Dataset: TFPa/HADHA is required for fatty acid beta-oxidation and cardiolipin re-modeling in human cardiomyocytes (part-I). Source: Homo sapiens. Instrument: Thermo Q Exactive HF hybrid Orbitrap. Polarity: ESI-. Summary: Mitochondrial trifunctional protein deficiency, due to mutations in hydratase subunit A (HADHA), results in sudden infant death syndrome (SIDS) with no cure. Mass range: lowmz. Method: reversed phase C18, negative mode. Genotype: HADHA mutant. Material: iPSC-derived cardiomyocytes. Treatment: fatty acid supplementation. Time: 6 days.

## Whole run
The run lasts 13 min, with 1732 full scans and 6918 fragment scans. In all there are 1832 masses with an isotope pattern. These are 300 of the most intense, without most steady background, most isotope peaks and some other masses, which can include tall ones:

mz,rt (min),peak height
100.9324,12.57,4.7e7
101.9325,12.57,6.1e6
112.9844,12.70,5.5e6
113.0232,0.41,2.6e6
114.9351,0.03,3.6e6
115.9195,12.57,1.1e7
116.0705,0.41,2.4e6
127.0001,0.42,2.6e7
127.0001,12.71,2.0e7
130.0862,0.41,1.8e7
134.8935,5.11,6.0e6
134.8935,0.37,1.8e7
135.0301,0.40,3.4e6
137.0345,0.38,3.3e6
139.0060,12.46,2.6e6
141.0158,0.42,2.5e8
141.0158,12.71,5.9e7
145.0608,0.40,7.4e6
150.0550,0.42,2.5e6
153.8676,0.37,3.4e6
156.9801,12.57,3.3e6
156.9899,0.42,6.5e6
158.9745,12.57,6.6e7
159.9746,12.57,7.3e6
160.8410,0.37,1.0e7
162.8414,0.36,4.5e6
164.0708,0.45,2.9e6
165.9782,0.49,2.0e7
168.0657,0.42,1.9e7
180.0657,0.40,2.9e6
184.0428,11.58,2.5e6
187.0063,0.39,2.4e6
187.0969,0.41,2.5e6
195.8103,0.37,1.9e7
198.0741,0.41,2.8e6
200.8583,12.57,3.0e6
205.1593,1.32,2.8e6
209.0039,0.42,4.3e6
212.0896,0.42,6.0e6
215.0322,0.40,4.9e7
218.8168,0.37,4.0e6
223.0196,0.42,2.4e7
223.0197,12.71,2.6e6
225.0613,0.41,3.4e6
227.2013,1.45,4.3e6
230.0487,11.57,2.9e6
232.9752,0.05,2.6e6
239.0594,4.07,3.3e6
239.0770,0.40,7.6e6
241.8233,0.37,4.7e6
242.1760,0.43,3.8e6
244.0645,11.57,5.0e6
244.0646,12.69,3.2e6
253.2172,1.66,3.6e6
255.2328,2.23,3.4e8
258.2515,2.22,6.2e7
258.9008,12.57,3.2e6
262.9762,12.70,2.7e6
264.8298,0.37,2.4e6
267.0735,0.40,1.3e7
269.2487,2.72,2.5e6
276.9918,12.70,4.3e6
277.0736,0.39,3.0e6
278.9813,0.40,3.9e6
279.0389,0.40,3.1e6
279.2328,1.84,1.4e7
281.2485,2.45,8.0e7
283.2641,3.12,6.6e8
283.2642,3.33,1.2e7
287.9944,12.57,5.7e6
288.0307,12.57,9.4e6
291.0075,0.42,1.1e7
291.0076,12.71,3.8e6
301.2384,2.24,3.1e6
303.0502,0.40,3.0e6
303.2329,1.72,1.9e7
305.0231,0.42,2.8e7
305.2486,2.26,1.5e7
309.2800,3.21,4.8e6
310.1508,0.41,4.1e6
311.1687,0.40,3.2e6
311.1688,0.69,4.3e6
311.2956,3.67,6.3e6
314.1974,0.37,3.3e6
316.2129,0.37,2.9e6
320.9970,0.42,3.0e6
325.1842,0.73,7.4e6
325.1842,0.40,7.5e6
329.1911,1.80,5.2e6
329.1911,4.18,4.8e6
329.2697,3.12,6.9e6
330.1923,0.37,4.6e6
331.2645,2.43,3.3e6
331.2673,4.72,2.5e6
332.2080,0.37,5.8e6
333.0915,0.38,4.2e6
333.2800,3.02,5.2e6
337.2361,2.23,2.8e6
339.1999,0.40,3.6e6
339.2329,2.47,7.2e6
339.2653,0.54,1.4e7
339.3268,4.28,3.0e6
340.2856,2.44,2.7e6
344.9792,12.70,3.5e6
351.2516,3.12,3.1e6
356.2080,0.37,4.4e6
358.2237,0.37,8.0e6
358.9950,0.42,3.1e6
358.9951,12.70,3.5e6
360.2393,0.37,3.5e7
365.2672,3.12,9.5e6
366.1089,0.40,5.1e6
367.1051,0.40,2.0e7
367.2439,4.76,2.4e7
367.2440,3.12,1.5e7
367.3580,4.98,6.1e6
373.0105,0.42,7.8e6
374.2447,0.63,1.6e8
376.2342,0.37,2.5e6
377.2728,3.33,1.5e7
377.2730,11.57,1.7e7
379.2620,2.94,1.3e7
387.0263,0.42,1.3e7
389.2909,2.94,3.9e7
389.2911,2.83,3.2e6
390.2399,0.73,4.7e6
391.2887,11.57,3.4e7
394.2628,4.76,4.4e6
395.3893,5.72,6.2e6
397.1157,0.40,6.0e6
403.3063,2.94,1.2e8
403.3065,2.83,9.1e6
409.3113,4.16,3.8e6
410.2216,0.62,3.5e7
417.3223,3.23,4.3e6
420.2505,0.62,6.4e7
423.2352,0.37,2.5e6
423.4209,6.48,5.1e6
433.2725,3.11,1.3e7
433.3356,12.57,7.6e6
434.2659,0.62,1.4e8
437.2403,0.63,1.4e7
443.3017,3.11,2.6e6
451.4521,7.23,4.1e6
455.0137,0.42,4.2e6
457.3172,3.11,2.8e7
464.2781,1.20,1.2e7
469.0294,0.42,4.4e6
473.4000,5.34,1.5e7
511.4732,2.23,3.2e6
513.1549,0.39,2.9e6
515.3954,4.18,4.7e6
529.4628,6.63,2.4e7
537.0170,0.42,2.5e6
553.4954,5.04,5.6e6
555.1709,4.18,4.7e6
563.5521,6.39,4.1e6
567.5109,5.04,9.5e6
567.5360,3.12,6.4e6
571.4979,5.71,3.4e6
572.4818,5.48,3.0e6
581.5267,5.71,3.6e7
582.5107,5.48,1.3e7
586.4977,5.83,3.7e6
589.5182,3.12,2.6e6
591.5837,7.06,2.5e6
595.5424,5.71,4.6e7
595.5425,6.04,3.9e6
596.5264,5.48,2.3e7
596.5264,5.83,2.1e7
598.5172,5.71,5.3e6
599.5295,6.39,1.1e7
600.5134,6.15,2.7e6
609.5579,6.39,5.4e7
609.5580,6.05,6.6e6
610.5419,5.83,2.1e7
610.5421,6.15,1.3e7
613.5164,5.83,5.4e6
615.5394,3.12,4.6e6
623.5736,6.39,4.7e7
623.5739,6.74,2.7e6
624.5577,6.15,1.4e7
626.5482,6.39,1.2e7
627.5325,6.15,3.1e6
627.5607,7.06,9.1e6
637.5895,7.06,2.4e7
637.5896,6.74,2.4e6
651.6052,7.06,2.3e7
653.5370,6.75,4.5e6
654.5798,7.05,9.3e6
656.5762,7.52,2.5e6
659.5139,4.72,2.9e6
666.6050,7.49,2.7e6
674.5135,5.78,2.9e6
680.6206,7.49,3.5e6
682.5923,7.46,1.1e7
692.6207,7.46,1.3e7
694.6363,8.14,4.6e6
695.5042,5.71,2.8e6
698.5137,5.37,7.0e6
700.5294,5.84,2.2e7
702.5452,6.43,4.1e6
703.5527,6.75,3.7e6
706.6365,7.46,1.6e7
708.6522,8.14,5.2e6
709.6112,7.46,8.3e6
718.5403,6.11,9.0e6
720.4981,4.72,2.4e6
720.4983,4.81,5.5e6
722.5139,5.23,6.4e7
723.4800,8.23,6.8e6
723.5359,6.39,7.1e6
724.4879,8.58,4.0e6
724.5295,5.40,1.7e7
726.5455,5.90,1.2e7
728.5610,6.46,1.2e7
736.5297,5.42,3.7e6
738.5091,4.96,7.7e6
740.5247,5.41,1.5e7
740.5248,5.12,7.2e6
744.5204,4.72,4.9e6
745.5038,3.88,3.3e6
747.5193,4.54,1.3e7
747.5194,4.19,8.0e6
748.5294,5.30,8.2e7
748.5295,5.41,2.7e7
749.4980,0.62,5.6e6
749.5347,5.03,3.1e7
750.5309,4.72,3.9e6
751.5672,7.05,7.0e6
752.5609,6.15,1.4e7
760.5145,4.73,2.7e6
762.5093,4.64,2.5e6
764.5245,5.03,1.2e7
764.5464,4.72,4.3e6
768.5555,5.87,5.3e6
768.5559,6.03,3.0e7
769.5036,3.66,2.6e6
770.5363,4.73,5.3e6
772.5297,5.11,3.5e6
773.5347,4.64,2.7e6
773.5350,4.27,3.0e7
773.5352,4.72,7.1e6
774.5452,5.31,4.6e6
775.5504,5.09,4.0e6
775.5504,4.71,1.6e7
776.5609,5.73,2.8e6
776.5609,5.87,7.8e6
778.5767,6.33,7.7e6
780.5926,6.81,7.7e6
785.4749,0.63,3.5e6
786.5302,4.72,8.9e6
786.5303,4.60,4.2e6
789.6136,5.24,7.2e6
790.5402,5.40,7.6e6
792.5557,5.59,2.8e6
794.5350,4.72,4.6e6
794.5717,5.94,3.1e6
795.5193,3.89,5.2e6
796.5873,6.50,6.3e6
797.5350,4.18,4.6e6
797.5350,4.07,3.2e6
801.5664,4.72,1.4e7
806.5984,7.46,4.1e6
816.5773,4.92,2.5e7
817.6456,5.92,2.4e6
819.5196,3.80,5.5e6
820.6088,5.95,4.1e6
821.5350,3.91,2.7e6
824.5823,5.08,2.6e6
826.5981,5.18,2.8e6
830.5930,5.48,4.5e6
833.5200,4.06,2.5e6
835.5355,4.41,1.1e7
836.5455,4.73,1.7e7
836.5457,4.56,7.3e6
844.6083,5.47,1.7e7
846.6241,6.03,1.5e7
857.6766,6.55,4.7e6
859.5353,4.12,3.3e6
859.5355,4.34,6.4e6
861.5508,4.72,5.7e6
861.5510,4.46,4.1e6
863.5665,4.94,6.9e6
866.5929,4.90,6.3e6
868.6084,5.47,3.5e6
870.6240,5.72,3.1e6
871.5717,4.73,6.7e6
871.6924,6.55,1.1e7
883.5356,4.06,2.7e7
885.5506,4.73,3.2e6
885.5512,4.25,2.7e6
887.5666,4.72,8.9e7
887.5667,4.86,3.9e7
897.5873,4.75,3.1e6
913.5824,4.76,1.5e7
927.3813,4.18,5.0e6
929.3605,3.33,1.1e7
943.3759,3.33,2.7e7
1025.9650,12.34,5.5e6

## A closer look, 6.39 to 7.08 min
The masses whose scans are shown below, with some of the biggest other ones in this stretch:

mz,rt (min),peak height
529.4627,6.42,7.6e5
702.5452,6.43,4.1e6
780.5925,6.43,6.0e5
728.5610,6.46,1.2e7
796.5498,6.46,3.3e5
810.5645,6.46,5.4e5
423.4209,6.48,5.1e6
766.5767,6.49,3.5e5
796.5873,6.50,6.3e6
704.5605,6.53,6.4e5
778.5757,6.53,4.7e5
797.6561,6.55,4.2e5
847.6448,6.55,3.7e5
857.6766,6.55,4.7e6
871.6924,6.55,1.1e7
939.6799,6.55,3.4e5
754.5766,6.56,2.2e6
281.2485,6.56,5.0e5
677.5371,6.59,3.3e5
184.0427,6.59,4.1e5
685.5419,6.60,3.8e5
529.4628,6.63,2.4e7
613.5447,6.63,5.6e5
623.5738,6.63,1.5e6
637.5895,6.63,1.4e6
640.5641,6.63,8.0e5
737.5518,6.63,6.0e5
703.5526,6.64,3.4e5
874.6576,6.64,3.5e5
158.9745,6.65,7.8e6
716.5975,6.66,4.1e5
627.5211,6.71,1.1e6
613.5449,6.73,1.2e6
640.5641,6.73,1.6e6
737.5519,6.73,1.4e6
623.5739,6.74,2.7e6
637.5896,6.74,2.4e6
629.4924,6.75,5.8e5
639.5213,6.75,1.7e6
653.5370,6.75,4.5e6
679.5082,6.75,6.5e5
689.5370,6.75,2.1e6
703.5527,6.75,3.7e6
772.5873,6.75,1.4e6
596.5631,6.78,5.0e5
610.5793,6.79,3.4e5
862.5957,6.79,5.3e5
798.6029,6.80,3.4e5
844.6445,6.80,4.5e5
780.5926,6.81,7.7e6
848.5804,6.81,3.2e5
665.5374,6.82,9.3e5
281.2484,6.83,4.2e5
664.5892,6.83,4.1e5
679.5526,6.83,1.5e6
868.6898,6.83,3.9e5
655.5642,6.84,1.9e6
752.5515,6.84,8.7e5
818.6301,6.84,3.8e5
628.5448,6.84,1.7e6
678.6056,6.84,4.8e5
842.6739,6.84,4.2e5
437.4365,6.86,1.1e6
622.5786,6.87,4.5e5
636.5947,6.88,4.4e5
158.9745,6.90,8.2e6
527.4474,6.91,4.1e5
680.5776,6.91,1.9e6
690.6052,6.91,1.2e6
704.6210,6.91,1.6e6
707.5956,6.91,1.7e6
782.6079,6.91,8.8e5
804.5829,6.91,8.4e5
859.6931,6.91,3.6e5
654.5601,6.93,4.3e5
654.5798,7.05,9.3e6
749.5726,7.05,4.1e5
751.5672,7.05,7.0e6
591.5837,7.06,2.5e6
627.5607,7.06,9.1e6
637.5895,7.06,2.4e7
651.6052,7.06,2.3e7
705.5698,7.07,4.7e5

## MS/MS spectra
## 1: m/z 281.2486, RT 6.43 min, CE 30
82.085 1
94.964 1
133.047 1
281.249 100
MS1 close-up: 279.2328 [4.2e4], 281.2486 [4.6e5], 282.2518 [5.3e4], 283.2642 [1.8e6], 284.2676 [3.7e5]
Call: Tentative composition C18H33O2-. May be an in-source fragment.

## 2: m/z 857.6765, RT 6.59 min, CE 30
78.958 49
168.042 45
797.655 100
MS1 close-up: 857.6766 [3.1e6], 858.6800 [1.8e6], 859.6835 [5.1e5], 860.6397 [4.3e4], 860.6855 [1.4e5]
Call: Assigned ions: 797.655 C46H90N2O6P-, 168.042 C4H11NO4P-. [M+HCOO]- of SM 42:2;O2, C47H93N2O6P.

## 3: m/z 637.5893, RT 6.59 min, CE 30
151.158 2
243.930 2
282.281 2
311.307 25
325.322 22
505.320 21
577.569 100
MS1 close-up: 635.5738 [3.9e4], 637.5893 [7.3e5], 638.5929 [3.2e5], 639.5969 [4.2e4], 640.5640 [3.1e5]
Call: Composition C39H77N2O4-; not identified further. Likely class: Fatty Acyls.

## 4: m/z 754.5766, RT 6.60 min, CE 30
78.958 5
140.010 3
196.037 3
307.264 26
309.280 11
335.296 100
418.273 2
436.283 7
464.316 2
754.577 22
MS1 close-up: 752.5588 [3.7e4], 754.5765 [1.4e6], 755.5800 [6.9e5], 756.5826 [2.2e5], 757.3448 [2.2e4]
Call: Ion C43H81NO7P-, likely [M-H]- of C43H82NO7P; structure open. Likely class: Glycerophospholipids.

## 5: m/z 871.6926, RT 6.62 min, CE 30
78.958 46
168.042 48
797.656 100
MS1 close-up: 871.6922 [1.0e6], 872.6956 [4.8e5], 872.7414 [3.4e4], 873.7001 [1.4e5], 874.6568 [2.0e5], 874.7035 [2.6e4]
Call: Comes out with scan 2, and the two masses fit one molecule, C47H93N2O6P, as [M+HCOO]- there and [M+CH3COO]- here. That would make the ion C49H96N2O8P-.

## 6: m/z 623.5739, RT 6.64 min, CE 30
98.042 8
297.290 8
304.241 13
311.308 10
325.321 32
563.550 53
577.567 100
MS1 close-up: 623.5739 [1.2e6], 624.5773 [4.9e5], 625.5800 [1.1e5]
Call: Appears at about the same time as scan 3, and the two masses fit one molecule, C37H74N2O2, as [M+CH3COO]- there and [M+HCOO]- here. The ion is then C38H75N2O4-.

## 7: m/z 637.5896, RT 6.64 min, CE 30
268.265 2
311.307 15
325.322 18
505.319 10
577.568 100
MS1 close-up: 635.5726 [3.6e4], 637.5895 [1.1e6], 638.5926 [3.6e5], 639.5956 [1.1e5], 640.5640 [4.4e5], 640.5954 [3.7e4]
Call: Fragment formulas: 577.568 C37H73N2O2-, 325.322 C20H41N2O-, 311.307 C19H39N2O-. Composition C39H77N2O4-; not identified further. Likely class: Fatty Acyls.

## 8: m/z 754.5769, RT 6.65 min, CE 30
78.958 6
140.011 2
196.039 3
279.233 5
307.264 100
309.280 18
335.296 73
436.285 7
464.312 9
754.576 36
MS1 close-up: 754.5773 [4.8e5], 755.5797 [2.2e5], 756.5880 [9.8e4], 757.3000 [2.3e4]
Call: Ion C43H81NO7P-, likely [M-H]- of C43H82NO7P; structure open. Likely class: Glycerophospholipids.

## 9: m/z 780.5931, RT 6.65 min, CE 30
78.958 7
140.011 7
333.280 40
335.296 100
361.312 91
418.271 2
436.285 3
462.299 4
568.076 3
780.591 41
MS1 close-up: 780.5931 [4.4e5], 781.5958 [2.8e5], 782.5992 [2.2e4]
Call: Ion C45H83NO7P-, likely [M-H]- of C45H84NO7P; structure open. Likely class: Glycerophospholipids.

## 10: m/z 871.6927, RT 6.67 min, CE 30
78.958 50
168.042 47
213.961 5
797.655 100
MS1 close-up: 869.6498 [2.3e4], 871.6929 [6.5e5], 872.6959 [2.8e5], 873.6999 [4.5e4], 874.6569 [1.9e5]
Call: Elutes with scan 2, and together they fit one molecule, C47H93N2O6P, as [M+HCOO]- there and [M+CH3COO]- here. The ion is then C49H96N2O8P-.

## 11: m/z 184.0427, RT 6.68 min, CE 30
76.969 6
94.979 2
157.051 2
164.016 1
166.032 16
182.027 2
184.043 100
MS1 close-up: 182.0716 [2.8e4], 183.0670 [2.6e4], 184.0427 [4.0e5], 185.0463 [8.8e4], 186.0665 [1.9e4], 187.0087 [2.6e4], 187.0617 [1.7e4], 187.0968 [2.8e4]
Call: Precursor loses H2O to 166.032.

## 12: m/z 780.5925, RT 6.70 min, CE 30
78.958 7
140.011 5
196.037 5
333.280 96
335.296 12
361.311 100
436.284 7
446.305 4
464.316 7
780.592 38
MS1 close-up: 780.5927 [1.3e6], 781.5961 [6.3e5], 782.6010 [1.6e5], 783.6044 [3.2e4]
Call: Assigned ions: 361.311 C24H41O2-, 335.296 C22H39O2-, 333.280 C22H37O2-. A weak lead: PE O-40:4, C45H84NO7P, [M-H]-.

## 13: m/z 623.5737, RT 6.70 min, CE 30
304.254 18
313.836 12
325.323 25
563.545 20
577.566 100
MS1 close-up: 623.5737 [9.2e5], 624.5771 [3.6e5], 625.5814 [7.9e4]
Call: Composition C38H75N2O4-; not identified further.

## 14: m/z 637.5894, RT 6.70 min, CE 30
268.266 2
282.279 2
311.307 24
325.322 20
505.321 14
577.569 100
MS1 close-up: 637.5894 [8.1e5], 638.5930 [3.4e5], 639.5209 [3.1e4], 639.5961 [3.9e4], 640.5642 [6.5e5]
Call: Appears at about the same time as scan 13, and together they fit one molecule, C37H74N2O2, as [M+HCOO]- there and [M+CH3COO]- here. The ion is then C39H77N2O4-.

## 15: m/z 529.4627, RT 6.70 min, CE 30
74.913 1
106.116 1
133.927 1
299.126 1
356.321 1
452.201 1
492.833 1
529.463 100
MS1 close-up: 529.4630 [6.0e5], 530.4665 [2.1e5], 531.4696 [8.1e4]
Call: Composition C35H61O3-; not identified further. This scan alone may not settle the call.

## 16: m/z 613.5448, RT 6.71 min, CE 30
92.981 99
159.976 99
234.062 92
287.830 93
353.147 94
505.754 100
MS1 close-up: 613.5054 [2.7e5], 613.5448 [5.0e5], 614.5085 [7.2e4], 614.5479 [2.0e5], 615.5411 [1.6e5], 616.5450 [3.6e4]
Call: Appears at about the same time as scan 13, and together they fit one molecule, C37H74N2O2, as [M+HCOO]- there and [M+Cl]- here. Going by this scan only: Likely inorganic or metal-containing ion.

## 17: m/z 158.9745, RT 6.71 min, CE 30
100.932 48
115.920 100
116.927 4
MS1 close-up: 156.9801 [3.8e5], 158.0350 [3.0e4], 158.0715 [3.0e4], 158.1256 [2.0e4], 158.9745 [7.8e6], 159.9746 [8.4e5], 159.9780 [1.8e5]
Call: Likely inorganic or metal-containing ion.

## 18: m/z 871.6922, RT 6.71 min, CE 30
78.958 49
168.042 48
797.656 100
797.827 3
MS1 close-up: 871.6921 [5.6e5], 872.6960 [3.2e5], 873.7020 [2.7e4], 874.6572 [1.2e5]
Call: Comes out with scan 2, and the two masses fit one molecule, C47H93N2O6P, as [M+HCOO]- there and [M+CH3COO]- here. That would make the ion C49H96N2O8P-.

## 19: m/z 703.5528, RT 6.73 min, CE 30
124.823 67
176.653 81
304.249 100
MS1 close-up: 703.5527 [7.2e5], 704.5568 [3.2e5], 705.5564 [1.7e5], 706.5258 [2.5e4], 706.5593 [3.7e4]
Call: Tentative composition C43H75O7-. This scan alone may not settle the call. Some main peaks are unassigned, so the spectrum may be mixed.

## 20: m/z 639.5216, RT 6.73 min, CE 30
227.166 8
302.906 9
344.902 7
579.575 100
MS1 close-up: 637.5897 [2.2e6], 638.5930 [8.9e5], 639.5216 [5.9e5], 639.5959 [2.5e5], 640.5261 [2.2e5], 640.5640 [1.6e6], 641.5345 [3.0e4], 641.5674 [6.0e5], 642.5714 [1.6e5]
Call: Likely inorganic or metal-containing ion. This scan alone may not settle the call.

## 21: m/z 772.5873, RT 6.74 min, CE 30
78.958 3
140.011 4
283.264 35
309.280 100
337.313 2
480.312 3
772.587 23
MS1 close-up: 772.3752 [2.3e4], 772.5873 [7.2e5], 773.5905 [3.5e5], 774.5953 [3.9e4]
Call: Assigned product ions: 309.280 C20H37O2-, 283.264 C18H35O2-. PE 18:0_20:1, C43H84NO8P, [M-H]-; phosphatidylethanolamine by its class-specific fragments.

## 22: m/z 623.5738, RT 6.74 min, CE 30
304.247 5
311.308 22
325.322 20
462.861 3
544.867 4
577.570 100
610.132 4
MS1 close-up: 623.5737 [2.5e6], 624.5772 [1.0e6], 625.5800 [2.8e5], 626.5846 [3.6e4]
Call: Composition C38H75N2O4-; not identified further.

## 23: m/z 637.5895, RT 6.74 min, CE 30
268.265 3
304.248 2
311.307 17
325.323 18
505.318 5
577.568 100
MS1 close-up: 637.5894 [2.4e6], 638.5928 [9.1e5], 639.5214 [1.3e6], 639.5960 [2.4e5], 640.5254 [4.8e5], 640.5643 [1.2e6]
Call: Elutes with scan 13, and together they fit one molecule, C37H74N2O2, as [M+HCOO]- there and [M+CH3COO]- here. The ion is then C39H77N2O4-.

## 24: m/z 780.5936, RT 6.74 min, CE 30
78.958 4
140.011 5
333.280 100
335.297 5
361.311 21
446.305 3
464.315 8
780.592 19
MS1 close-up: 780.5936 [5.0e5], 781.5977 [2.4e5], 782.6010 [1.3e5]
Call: A weak lead: PE O-40:4, C45H84NO7P, [M-H]-.

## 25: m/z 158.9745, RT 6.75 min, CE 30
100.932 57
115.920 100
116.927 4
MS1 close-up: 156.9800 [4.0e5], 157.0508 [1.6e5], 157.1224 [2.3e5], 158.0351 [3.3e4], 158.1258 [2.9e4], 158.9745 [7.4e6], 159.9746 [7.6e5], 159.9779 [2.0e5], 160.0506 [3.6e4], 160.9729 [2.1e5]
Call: Likely inorganic or metal-containing ion.

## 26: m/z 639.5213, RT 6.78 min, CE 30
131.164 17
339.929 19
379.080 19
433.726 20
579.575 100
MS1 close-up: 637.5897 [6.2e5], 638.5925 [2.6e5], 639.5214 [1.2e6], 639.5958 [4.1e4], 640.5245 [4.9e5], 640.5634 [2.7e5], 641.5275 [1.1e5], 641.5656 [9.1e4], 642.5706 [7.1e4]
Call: Likely inorganic or metal-containing ion. This scan alone may not settle the call.

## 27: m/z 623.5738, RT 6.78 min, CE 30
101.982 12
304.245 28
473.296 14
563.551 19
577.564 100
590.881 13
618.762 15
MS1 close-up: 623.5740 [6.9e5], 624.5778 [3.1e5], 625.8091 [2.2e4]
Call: Precursor loses C2H4O2 to 563.551. Composition C38H75N2O4-; not identified further. This scan alone may not settle the call.

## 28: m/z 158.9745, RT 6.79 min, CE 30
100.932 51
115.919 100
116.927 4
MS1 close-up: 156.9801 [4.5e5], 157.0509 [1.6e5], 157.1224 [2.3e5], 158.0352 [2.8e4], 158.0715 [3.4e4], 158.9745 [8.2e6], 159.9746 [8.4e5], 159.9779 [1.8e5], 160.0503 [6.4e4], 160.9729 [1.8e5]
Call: Likely inorganic or metal-containing ion.

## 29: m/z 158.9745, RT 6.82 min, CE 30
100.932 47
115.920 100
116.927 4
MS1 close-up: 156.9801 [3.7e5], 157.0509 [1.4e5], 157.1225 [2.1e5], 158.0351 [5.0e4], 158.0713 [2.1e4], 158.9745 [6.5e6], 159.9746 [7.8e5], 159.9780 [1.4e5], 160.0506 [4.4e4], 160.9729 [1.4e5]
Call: Likely inorganic or metal-containing ion.

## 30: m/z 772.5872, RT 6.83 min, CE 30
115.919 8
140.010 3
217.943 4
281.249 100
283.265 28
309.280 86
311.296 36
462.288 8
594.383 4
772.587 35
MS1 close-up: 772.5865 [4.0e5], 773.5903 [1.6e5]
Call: [M-H]- of PE 38:1, C43H84NO8P (rule-based lipid annotation). Only the total of carbons and double bonds is known.

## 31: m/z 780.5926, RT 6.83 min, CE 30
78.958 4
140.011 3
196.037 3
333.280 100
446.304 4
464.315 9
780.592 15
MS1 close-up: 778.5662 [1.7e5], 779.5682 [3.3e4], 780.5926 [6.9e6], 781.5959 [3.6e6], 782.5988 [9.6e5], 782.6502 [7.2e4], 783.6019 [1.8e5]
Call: Fragments: 464.315 C23H47NO6P-, 333.280 C22H37O2-. Ion C45H83NO7P-, likely [M-H]- of C45H84NO7P; structure open. Likely class: Glycerophospholipids.

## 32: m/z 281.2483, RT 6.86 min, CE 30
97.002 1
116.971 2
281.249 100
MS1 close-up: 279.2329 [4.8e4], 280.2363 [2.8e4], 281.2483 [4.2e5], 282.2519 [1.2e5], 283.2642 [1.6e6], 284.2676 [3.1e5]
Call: Likely inorganic or metal-containing ion. This scan alone may not settle the call.

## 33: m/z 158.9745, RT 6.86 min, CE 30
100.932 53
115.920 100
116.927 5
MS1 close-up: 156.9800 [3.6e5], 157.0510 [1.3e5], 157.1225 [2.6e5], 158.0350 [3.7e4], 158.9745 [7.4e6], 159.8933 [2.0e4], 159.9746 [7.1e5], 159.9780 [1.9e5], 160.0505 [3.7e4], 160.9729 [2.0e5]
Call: Likely inorganic or metal-containing ion.

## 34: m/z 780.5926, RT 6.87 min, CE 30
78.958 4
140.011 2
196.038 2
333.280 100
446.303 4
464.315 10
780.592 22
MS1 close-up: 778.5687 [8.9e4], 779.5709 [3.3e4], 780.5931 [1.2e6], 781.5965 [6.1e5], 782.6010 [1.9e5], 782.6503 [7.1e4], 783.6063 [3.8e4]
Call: Ion C45H83NO7P-, likely [M-H]- of C45H84NO7P; structure open. Likely class: Glycerophospholipids.

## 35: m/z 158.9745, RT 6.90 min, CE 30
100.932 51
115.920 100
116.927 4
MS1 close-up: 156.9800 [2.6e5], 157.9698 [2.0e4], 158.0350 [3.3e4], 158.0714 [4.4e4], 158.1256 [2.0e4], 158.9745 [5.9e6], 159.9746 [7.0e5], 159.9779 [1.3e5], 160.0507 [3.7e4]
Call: Likely inorganic or metal-containing ion.

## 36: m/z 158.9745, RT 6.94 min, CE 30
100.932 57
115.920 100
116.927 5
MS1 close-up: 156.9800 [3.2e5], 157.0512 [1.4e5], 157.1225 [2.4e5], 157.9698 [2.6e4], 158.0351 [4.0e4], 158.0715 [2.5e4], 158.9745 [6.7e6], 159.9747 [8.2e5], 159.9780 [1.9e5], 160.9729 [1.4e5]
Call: Likely inorganic or metal-containing ion.

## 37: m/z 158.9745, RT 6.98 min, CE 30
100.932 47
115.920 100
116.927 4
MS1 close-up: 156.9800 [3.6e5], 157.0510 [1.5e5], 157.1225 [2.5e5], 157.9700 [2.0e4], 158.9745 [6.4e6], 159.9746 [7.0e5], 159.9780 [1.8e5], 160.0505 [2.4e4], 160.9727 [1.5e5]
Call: Likely inorganic or metal-containing ion.

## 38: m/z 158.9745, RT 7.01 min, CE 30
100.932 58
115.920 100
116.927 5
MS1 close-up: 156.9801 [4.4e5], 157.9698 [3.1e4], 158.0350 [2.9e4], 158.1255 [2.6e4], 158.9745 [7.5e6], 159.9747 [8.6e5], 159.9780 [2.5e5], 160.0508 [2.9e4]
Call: Likely inorganic or metal-containing ion.

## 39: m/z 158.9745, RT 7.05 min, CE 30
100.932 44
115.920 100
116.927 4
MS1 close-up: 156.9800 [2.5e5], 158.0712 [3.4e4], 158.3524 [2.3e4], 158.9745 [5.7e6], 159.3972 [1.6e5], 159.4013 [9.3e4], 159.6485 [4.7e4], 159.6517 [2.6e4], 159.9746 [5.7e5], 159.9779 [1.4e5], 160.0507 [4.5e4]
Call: Likely inorganic or metal-containing ion.

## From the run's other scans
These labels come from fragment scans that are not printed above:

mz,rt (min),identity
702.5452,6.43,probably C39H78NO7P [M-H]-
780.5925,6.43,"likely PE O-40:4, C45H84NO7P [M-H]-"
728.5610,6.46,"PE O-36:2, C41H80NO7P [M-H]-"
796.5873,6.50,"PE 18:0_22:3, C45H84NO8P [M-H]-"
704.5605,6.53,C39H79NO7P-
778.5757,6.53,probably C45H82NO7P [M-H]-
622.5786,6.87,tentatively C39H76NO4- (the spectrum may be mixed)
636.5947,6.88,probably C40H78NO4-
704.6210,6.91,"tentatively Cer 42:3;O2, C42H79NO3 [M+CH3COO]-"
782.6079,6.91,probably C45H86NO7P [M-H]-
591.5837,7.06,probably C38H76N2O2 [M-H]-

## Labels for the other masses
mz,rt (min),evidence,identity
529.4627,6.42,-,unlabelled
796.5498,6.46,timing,probably [M-H+HCOONa]- of the molecule that gives 728.5610 (PE O-36:2)
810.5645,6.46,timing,probably [M-H+CH3COONa]- of the molecule that gives 728.5610 (PE O-36:2)
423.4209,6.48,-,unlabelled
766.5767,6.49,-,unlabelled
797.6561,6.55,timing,probably an in-source fragment of the molecule that gives 857.6766 (SM 42:2;O2)
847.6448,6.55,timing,probably [M+Cl]- of the molecule that gives 857.6766 (SM 42:2;O2)
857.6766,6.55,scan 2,"SM 42:2;O2, C47H93N2O6P [M+HCOO]-"
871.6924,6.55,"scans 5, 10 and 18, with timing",probably [M+CH3COO]- of the molecule that gives 857.6766 (SM 42:2;O2)
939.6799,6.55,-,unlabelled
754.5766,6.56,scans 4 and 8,probably C43H82NO7P [M-H]-
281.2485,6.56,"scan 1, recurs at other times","tentatively C18H33O2- (perhaps background, or a peak's tail)"
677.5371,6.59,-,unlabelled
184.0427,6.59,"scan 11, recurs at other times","unlabelled (perhaps background, or a peak's tail)"
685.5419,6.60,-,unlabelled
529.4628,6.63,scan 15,probably C35H61O3-
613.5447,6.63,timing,probably [M+Cl]- of the molecule that gives 623.5738 (C37H74N2O2)
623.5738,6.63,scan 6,"C38H75N2O4-, which with 637.5895, 613.5447 and 640.5641 fits [M+HCOO]- of C37H74N2O2"
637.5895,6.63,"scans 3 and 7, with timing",probably [M+CH3COO]- of the molecule that gives 623.5738 (C37H74N2O2)
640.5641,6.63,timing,probably [M+NO3]- of the molecule that gives 623.5738 (C37H74N2O2)
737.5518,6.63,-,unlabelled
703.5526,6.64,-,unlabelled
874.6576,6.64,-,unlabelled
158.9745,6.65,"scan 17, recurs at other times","probably an inorganic or metal-containing ion (perhaps background, or a peak's tail)"
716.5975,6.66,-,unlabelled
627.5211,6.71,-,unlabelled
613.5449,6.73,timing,probably [M+Cl]- of the molecule that gives 623.5739 (C37H74N2O2)
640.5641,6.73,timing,probably [M+NO3]- of the molecule that gives 623.5739 (C37H74N2O2)
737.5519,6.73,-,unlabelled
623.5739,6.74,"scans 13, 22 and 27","C38H75N2O4-, which with 637.5896, 613.5449 and 640.5641 fits [M+HCOO]- of C37H74N2O2"
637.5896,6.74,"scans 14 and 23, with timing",probably [M+CH3COO]- of the molecule that gives 623.5739 (C37H74N2O2)
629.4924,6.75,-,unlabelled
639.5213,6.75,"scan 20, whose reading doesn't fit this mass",unlabelled
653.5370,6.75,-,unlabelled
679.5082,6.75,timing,probably [M+Cl]- of the molecule that gives 703.5527 (tentatively C41H72O5)
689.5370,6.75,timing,probably [M+HCOO]- of the molecule that gives 703.5527 (tentatively C41H72O5)
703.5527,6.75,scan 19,"tentatively C43H75O7- (the spectrum may be mixed), which with 689.5370 and 679.5082 fits [M+CH3COO]- of C41H72O5"
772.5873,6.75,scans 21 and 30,"PE 18:0_20:1, C43H84NO8P [M-H]-"
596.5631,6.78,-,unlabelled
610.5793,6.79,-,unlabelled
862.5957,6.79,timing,probably [M-H+CH3COONa]- of the molecule that gives 780.5926 (tentatively PE O-40:4)
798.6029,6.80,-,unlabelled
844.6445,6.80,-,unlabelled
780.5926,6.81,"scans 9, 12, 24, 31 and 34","tentatively PE O-40:4, C45H84NO7P [M-H]-"
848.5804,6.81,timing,probably [M-H+HCOONa]- of the molecule that gives 780.5926 (tentatively PE O-40:4)
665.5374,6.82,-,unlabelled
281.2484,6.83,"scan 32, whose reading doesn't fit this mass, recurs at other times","unlabelled (perhaps background, or a peak's tail)"
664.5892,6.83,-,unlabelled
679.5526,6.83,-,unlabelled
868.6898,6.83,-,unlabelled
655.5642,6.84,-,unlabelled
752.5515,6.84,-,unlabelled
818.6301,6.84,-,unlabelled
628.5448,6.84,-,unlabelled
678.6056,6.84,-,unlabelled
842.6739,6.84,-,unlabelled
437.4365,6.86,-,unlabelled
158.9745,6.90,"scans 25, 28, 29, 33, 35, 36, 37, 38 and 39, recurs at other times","probably an inorganic or metal-containing ion (perhaps background, or a peak's tail)"
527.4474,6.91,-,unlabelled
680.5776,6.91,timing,probably [M+Cl]- of the molecule that gives 704.6210 (tentatively Cer 42:3;O2)
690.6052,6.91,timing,probably [M+HCOO]- of the molecule that gives 704.6210 (tentatively Cer 42:3;O2)
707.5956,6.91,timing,probably [M+NO3]- of the molecule that gives 704.6210 (tentatively Cer 42:3;O2)
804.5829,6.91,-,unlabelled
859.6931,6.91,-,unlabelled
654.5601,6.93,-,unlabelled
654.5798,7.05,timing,probably [M+NO3]- of the molecule that gives 591.5837 (C38H76N2O2)
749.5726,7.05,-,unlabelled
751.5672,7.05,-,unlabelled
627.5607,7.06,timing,probably [M+Cl]- of the molecule that gives 591.5837 (C38H76N2O2)
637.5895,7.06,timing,probably [M+HCOO]- of the molecule that gives 591.5837 (C38H76N2O2)
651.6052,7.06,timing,probably [M+CH3COO]- of the molecule that gives 591.5837 (C38H76N2O2)
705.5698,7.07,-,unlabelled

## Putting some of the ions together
- At 6.46 min, 3 masses probably come from one molecule, PE O-36:2 (C41H80NO7P): 728.5610 [M-H]-, 796.5498 [M-H+HCOONa]- and 810.5645 [M-H+CH3COONa]-.
- At 6.55 min, 4 masses probably come from one molecule, SM 42:2;O2 (C47H93N2O6P): 857.6766 [M+HCOO]-, 871.6924 [M+CH3COO]-, 847.6448 [M+Cl]- and 797.6561 fragment.
- At 6.63 min, 4 masses probably come from one molecule, C37H74N2O2: 623.5738 [M+HCOO]-, 637.5895 [M+CH3COO]-, 613.5447 [M+Cl]- and 640.5641 [M+NO3]-.
- At 6.74 min, 4 masses probably come from one molecule, C37H74N2O2: 623.5739 [M+HCOO]-, 637.5896 [M+CH3COO]-, 613.5449 [M+Cl]- and 640.5641 [M+NO3]-.
- At 6.75 min, 3 masses probably come from one molecule, C41H72O5: 703.5527 [M+CH3COO]-, 689.5370 [M+HCOO]- and 679.5082 [M+Cl]-.
- At 6.81 min, 3 masses probably come from one molecule, tentatively PE O-40:4 (C45H84NO7P): 780.5926 [M-H]-, 848.5804 [M-H+HCOONa]- and 862.5957 [M-H+CH3COONa]-.
- At 6.91 min, 4 masses probably come from one molecule, tentatively Cer 42:3;O2 (C42H79NO3): 704.6210 [M+CH3COO]-, 690.6052 [M+HCOO]-, 680.5776 [M+Cl]- and 707.5956 [M+NO3]-.
- At 7.06 min, 5 masses probably come from one molecule, C38H76N2O2: 591.5837 [M-H]-, 637.5895 [M+HCOO]-, 651.6052 [M+CH3COO]-, 627.5607 [M+Cl]- and 654.5798 [M+NO3]-.